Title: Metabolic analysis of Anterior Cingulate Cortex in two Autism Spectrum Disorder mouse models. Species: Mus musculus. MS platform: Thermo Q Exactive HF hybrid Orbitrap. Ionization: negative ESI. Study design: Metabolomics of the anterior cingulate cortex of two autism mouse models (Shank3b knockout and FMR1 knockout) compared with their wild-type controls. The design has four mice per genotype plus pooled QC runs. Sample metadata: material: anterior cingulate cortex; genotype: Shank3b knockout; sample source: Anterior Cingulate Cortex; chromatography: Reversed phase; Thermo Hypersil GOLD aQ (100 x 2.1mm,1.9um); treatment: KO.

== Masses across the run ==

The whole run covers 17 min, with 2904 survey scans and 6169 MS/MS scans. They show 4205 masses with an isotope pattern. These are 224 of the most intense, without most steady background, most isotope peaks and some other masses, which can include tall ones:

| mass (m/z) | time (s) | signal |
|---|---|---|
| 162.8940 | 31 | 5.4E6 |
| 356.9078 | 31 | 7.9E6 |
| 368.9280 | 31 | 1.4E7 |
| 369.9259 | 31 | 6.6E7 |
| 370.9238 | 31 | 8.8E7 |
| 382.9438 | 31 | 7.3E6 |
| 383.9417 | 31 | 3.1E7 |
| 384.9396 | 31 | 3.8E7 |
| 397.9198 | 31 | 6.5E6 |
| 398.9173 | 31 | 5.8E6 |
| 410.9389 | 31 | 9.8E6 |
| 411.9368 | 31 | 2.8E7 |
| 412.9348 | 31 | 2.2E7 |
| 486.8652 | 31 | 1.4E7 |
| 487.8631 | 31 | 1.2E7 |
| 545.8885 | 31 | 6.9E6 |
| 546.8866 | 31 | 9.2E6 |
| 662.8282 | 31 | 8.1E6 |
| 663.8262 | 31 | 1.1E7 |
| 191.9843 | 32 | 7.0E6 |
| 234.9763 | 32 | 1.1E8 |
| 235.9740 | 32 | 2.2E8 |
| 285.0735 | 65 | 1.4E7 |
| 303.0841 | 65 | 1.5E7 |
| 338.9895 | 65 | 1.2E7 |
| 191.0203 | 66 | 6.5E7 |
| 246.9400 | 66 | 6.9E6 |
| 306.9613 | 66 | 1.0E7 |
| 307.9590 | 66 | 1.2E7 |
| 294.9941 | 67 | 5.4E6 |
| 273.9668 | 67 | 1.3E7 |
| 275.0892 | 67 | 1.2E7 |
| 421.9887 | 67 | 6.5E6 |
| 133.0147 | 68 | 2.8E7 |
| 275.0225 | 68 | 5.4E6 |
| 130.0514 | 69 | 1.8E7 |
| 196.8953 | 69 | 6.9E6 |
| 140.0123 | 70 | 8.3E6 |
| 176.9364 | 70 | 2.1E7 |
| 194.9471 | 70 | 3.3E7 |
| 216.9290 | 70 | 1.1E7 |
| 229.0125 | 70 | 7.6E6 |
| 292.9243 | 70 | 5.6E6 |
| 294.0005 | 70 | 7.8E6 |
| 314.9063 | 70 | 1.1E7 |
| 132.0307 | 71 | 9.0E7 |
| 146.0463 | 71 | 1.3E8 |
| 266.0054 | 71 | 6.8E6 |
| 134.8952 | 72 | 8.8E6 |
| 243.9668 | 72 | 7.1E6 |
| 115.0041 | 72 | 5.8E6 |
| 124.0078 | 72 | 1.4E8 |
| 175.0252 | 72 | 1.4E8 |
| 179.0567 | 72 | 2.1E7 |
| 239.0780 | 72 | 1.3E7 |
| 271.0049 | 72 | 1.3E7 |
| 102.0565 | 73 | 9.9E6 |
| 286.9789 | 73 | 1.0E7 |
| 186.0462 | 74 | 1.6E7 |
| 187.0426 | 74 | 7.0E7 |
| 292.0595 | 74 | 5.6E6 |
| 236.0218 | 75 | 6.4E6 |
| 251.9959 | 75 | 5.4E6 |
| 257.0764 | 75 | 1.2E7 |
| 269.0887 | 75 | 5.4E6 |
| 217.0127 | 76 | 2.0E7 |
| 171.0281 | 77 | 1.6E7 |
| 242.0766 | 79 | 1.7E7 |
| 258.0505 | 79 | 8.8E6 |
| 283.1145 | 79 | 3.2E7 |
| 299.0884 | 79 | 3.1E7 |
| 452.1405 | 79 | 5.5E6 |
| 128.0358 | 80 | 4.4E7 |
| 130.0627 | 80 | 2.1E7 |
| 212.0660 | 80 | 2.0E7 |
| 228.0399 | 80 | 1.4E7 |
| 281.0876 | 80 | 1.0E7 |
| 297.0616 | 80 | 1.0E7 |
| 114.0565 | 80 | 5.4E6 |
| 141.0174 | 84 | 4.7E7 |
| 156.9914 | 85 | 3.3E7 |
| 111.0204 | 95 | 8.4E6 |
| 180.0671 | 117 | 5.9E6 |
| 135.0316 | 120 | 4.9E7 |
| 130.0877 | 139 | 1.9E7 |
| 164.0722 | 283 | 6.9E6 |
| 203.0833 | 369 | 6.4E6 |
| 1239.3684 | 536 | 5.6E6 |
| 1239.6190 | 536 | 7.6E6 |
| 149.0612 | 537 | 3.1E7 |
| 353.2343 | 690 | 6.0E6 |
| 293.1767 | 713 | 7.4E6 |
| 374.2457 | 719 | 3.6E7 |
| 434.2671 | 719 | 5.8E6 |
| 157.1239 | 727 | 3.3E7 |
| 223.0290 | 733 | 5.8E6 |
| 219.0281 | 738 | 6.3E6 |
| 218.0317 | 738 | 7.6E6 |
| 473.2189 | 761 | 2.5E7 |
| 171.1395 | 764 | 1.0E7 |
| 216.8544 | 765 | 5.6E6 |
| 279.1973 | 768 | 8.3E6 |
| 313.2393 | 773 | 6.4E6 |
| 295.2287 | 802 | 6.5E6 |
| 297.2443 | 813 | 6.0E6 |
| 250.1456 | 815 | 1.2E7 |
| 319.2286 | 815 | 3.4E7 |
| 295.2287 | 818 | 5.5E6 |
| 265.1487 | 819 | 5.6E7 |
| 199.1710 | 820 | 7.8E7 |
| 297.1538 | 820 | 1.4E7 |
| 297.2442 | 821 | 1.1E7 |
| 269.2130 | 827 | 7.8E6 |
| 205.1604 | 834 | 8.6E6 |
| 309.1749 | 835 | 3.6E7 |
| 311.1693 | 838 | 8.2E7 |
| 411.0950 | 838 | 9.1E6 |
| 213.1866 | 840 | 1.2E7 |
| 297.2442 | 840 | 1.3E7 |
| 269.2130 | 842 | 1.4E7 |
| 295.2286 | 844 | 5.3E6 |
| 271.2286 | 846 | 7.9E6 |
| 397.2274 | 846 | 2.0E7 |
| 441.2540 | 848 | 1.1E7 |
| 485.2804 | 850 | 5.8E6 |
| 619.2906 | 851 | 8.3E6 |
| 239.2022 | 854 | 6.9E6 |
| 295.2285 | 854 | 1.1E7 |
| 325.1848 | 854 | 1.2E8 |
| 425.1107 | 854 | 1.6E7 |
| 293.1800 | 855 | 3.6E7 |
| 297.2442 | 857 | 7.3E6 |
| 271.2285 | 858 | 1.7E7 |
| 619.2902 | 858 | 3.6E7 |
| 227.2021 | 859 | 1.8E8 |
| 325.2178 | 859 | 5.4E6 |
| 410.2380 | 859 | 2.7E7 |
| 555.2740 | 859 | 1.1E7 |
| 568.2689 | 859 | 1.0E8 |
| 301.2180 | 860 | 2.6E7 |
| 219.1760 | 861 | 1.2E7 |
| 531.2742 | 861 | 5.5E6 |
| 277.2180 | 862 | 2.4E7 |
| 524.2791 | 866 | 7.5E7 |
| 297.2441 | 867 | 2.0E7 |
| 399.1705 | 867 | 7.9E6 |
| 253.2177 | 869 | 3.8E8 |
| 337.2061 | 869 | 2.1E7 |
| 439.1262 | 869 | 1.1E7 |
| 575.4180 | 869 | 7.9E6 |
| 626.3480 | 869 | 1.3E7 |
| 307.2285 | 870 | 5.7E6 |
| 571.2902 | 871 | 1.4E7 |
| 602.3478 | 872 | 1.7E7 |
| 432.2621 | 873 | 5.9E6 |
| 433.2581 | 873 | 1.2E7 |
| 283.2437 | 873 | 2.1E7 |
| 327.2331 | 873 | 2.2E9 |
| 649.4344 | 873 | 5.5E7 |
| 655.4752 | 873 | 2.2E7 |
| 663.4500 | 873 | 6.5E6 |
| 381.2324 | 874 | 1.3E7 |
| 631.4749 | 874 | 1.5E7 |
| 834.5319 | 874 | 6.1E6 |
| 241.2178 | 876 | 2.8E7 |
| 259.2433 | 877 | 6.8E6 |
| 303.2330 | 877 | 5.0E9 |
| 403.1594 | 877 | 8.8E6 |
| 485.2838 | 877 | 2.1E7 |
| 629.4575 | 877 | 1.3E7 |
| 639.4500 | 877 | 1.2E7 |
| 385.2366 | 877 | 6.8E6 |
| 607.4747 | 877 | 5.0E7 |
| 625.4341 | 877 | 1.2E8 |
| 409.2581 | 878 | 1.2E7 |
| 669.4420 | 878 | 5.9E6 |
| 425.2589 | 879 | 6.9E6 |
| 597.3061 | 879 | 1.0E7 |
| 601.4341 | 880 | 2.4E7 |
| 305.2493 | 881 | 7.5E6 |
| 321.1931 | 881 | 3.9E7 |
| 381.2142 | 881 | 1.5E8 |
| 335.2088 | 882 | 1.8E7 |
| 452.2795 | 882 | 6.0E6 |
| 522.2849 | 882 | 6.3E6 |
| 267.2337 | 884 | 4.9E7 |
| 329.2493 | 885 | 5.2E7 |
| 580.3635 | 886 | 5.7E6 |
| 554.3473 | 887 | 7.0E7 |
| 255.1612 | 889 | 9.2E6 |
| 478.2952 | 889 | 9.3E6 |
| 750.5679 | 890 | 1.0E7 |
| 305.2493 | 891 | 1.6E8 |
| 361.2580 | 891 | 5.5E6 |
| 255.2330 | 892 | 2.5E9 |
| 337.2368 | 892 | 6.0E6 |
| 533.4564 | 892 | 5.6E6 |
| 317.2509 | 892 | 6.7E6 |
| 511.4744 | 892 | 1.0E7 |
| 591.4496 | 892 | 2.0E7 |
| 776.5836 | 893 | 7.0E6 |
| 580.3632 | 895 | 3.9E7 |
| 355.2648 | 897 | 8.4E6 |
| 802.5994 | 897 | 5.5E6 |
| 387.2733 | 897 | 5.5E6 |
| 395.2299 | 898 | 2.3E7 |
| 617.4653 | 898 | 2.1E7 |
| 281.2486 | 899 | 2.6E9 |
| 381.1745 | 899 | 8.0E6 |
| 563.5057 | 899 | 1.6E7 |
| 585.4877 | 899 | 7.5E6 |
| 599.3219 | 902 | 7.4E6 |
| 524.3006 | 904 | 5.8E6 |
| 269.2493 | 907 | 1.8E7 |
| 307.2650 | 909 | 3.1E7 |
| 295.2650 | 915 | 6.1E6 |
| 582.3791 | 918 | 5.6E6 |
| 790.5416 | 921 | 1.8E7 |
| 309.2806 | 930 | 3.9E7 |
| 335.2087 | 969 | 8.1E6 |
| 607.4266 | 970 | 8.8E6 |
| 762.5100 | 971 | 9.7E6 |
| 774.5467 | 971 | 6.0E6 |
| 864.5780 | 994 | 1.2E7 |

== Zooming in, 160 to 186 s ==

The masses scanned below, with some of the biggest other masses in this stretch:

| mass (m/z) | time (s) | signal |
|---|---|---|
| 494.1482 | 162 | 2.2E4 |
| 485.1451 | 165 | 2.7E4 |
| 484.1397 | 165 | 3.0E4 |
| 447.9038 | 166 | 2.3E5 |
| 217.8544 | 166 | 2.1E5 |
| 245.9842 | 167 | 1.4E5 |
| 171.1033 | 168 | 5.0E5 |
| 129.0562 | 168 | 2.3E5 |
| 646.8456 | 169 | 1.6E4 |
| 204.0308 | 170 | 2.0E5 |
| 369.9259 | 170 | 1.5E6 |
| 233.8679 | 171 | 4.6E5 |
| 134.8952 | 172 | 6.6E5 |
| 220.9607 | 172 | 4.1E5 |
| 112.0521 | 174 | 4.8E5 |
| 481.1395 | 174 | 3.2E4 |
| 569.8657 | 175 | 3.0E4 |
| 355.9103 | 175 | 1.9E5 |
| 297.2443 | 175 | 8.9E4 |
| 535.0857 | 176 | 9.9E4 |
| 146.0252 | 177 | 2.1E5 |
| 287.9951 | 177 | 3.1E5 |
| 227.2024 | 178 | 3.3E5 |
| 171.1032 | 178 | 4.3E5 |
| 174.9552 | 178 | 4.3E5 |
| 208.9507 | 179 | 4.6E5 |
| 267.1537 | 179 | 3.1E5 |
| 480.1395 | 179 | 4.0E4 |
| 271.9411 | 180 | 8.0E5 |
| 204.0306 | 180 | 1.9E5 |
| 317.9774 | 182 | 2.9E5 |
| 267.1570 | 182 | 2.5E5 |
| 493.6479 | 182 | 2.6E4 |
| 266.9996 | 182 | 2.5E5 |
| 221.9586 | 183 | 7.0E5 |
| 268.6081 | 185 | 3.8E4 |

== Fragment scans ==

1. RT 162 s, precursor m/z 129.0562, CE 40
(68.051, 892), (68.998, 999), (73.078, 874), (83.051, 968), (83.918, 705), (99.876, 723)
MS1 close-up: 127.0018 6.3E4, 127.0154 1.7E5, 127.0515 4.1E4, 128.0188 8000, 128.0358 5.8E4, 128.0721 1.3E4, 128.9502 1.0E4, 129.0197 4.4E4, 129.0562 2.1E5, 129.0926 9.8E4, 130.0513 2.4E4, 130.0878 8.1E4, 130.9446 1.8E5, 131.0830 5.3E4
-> Composition C6H9O3-; not identified further.

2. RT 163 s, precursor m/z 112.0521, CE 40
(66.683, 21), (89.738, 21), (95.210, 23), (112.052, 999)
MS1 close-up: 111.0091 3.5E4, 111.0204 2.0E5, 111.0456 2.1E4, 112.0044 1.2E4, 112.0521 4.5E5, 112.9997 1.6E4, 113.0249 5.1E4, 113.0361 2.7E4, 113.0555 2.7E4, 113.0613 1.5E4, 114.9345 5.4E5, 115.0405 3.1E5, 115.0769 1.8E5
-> Best ion formula, uncertain: C4H6N3O-. A better scan would help confirm this.

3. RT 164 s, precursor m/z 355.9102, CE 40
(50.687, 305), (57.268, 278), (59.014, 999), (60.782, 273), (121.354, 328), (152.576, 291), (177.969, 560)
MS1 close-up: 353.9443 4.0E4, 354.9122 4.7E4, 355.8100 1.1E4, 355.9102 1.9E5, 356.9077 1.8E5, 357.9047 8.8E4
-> Likely inorganic or metal-containing ion. A better scan would help confirm this. Estimated probability 0.78.

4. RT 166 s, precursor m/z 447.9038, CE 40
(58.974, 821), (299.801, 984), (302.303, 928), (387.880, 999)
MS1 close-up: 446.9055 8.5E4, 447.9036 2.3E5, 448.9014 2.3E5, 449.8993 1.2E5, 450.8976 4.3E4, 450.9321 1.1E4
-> Likely inorganic or metal-containing ion. Estimated probability 0.65.

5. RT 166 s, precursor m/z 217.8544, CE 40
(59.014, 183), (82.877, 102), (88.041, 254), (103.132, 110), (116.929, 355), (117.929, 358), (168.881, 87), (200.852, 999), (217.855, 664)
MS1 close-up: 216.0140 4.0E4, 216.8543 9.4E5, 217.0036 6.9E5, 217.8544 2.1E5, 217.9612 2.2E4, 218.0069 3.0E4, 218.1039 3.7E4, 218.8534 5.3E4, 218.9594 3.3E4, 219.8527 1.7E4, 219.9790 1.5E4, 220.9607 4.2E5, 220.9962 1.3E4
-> Likely inorganic or metal-containing ion. A better scan would help confirm this. Estimated probability 0.78.

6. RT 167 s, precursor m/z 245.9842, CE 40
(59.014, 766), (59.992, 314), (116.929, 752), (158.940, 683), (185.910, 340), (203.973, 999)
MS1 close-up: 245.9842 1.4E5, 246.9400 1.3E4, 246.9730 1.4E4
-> Likely inorganic or metal-containing ion. Estimated probability 0.80.

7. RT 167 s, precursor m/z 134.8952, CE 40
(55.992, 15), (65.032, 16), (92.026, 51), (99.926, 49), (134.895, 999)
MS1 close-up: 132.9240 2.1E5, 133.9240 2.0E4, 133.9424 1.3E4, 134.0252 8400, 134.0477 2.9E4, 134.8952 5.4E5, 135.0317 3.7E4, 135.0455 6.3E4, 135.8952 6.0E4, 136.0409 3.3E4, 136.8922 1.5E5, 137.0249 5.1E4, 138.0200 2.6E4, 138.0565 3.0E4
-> Likely inorganic or metal-containing ion. A better scan would help confirm this. Estimated probability 0.76.

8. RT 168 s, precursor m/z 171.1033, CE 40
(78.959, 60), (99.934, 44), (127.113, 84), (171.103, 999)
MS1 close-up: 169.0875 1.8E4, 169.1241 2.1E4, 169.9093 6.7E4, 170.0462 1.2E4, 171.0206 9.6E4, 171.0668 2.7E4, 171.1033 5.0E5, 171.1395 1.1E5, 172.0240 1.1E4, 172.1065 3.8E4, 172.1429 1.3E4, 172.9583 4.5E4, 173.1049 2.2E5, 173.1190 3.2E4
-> Composition C9H15O3-; not identified further.

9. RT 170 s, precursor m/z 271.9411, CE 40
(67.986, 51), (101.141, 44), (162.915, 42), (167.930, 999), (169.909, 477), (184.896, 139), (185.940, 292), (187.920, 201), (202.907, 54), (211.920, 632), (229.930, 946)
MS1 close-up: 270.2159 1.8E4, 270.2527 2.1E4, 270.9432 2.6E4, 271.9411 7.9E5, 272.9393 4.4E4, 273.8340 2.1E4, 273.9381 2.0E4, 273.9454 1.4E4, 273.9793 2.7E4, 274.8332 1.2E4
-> Likely inorganic or metal-containing ion. Estimated probability 0.80.

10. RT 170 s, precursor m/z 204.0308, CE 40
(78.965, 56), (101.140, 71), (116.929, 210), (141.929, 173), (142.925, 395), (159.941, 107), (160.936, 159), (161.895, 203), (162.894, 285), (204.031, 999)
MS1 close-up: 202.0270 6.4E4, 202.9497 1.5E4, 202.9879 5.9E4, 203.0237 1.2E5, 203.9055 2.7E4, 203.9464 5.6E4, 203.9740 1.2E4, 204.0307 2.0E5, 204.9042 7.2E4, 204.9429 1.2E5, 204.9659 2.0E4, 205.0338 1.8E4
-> Likely inorganic or metal-containing ion. Estimated probability 0.80.

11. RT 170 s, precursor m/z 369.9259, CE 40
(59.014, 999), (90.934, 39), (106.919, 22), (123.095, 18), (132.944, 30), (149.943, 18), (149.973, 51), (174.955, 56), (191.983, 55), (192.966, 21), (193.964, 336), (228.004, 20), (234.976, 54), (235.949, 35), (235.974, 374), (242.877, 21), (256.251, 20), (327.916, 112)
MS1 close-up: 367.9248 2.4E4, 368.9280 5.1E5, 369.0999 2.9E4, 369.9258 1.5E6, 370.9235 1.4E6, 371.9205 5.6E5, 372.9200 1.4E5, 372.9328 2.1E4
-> Likely inorganic or metal-containing ion. Estimated probability 0.80.

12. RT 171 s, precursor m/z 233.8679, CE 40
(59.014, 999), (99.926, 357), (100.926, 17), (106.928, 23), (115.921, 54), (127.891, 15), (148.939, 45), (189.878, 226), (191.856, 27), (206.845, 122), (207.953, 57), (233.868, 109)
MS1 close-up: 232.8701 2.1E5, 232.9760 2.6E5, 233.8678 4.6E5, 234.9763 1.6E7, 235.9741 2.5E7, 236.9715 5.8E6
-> Likely inorganic or metal-containing ion. Estimated probability 0.80.

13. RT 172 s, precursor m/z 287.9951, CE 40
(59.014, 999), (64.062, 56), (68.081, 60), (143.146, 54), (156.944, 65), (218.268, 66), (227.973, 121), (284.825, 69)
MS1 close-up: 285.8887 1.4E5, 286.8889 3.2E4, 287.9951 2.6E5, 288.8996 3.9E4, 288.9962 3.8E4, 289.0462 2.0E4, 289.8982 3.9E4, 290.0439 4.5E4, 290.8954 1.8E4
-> Precursor loses C2H4O2 to 227.973.

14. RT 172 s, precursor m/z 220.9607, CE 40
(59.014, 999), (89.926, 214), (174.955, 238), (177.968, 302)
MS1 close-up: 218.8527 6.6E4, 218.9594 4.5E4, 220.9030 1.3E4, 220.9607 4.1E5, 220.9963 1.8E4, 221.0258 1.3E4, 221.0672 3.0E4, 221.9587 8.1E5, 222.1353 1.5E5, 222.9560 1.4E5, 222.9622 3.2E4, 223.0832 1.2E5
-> Likely inorganic or metal-containing ion. Estimated probability 0.80.

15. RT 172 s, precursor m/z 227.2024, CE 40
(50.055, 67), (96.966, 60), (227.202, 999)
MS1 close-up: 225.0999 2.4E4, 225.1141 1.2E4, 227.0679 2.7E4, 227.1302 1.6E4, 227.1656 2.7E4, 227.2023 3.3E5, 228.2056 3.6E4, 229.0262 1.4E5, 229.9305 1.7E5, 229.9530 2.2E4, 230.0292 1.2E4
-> Best ion formula, uncertain: C14H27O2-. A better scan would help confirm this.

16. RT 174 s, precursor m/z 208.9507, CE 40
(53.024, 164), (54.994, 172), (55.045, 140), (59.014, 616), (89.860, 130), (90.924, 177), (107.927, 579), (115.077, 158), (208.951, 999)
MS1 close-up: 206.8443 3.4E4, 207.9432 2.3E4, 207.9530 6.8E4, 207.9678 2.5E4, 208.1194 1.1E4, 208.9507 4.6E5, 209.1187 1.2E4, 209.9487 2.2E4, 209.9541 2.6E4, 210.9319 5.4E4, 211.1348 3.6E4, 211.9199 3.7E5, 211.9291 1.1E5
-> Likely inorganic or metal-containing ion. A better scan would help confirm this. Estimated probability 0.78.

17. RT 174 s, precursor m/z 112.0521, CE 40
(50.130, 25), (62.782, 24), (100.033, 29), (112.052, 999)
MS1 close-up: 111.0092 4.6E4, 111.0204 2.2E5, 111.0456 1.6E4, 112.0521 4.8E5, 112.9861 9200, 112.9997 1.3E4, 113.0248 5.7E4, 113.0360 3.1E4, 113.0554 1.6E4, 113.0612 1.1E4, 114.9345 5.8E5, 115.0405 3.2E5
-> Best ion formula, uncertain: C4H6N3O-. A better scan would help confirm this.

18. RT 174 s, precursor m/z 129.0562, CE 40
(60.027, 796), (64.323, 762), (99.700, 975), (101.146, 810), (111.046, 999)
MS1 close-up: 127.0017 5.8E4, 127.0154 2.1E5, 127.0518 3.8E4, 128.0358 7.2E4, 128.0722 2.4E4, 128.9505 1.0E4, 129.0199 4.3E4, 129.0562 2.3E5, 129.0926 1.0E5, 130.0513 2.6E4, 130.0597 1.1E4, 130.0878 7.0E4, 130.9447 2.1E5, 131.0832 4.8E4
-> Best ion formula, uncertain: C6H9O3-. A better scan would help confirm this. Some main peaks are unassigned, so the spectrum may be mixed.

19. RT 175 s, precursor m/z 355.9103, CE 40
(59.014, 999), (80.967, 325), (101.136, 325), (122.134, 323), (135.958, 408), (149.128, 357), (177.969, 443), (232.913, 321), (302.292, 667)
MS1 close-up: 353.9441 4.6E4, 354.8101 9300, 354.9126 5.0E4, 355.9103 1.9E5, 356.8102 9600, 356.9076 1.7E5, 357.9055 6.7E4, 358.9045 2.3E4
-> Likely inorganic or metal-containing ion. A better scan would help confirm this. Estimated probability 0.78.

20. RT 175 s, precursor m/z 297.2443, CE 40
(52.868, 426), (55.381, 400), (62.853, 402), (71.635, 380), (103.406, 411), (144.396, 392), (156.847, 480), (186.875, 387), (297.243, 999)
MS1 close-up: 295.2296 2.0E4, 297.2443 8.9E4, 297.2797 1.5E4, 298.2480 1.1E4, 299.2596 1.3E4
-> Best ion formula, uncertain: C18H33O3-. A better scan would help confirm this. Some main peaks are unassigned, so the spectrum may be mixed.

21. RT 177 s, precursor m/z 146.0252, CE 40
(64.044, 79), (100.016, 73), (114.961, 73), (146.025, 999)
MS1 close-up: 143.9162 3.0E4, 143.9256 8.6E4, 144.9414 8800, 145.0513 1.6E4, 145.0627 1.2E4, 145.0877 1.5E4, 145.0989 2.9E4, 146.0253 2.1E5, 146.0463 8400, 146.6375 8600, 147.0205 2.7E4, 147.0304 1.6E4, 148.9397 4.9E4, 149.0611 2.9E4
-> Composition C8H4NO2-; not identified further.

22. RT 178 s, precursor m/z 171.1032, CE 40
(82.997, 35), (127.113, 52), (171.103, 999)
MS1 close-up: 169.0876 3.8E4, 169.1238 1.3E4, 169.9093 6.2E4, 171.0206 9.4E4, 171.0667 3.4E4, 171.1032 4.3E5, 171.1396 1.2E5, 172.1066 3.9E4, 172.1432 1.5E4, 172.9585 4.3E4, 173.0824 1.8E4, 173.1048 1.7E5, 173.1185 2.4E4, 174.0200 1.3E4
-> Composition C9H15O3-; not identified further. A better scan would help confirm this. Estimated probability 0.97.
Peak formulas, by exact mass: 171.103 precursor; 127.113 C8H15O- (loss of CO2)

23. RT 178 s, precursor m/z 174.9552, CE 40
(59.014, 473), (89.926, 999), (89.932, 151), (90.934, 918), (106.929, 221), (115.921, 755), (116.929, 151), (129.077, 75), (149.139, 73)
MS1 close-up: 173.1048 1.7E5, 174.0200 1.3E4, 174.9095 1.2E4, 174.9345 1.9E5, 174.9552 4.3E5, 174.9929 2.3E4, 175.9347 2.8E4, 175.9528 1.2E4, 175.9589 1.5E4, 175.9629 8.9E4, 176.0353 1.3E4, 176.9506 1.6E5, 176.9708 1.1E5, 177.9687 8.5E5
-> Likely inorganic or metal-containing ion. Estimated probability 0.80.

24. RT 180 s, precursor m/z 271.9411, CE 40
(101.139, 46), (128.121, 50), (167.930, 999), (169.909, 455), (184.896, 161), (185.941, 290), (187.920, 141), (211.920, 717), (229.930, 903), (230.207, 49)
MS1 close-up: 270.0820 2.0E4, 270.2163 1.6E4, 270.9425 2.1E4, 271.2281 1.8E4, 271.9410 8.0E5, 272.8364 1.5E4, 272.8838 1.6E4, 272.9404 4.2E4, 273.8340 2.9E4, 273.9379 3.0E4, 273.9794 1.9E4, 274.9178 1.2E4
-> Likely inorganic or metal-containing ion. Estimated probability 0.80.

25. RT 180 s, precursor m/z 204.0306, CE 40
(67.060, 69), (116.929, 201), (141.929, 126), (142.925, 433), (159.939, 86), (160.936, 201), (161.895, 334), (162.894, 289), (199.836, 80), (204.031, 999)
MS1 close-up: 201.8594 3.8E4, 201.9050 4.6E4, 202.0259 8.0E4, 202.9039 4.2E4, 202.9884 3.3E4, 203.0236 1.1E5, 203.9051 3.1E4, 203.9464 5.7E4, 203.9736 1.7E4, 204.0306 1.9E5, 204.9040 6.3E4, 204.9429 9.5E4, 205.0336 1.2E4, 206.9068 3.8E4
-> Likely inorganic or metal-containing ion. Estimated probability 0.80.

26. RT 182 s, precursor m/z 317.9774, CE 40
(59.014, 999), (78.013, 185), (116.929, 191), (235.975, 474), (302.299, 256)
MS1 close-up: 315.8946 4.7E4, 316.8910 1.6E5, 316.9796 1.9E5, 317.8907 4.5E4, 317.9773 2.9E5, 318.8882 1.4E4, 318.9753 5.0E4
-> Reads as salt cluster ion (C6H11NO8PNaK-). Estimated probability 0.85.

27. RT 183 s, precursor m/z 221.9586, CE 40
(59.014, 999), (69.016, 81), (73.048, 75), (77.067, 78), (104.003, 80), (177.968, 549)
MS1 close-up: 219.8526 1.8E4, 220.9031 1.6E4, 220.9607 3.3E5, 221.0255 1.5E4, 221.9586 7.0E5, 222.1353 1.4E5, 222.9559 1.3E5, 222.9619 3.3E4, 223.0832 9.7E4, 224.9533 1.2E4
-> Precursor loses CO2 to 177.968.

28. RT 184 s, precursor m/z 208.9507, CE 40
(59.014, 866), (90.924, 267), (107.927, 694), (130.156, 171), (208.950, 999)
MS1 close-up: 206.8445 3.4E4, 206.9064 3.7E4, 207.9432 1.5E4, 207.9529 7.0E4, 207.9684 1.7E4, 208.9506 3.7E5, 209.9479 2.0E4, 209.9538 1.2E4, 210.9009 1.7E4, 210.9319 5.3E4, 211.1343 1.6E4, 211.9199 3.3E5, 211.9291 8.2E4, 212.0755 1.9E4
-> Likely inorganic or metal-containing ion. A better scan would help confirm this. Estimated probability 0.78.

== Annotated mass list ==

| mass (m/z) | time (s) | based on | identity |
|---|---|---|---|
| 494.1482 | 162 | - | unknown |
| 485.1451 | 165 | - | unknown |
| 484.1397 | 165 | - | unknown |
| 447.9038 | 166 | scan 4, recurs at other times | probably an inorganic or metal-containing ion (perhaps background, or a peak's tail) |
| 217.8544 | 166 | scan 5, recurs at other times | probably an inorganic or metal-containing ion (perhaps background, or a peak's tail) |
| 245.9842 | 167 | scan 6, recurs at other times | probably an inorganic or metal-containing ion (perhaps background, or a peak's tail) |
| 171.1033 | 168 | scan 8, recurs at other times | probably C9H15O3- (perhaps background, or a peak's tail) |
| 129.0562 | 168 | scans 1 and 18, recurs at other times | probably C6H9O3- (perhaps background, or a peak's tail) |
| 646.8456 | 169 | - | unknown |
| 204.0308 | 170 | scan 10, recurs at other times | probably an inorganic or metal-containing ion (perhaps background, or a peak's tail) |
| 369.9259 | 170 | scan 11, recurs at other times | probably an inorganic or metal-containing ion (perhaps background, or a peak's tail) |
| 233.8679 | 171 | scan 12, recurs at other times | probably an inorganic or metal-containing ion (perhaps background, or a peak's tail) |
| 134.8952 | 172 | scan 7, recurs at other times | probably an inorganic or metal-containing ion (perhaps background, or a peak's tail) |
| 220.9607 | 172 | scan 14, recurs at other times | probably an inorganic or metal-containing ion (perhaps background, or a peak's tail) |
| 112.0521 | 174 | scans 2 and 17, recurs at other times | tentatively C4H6N3O- (perhaps background, or a peak's tail) |
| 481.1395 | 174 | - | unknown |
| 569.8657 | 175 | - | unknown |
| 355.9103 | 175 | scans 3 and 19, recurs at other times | probably an inorganic or metal-containing ion (perhaps background, or a peak's tail) |
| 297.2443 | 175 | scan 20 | tentatively C18H33O3- (the spectrum may be mixed) |
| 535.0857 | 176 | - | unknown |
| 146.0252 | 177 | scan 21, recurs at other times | probably C8H4NO2- (perhaps background, or a peak's tail) |
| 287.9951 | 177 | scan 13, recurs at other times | unknown (perhaps background, or a peak's tail) |
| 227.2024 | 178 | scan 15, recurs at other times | tentatively C14H27O2- (perhaps background, or a peak's tail) |
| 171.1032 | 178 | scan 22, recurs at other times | probably C9H15O3- (perhaps background, or a peak's tail) |
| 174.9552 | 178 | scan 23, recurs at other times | probably an inorganic or metal-containing ion (perhaps background, or a peak's tail) |
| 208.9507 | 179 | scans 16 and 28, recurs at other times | probably an inorganic or metal-containing ion (perhaps background, or a peak's tail) |
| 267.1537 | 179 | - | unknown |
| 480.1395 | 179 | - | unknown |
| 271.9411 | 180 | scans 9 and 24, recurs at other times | probably an inorganic or metal-containing ion (perhaps background, or a peak's tail) |
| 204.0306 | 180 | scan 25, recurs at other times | probably an inorganic or metal-containing ion (perhaps background, or a peak's tail) |
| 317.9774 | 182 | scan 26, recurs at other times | probably a salt cluster ion (perhaps background, or a peak's tail) |
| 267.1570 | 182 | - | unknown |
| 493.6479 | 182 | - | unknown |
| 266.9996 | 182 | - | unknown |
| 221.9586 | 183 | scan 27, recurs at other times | unknown (perhaps background, or a peak's tail) |
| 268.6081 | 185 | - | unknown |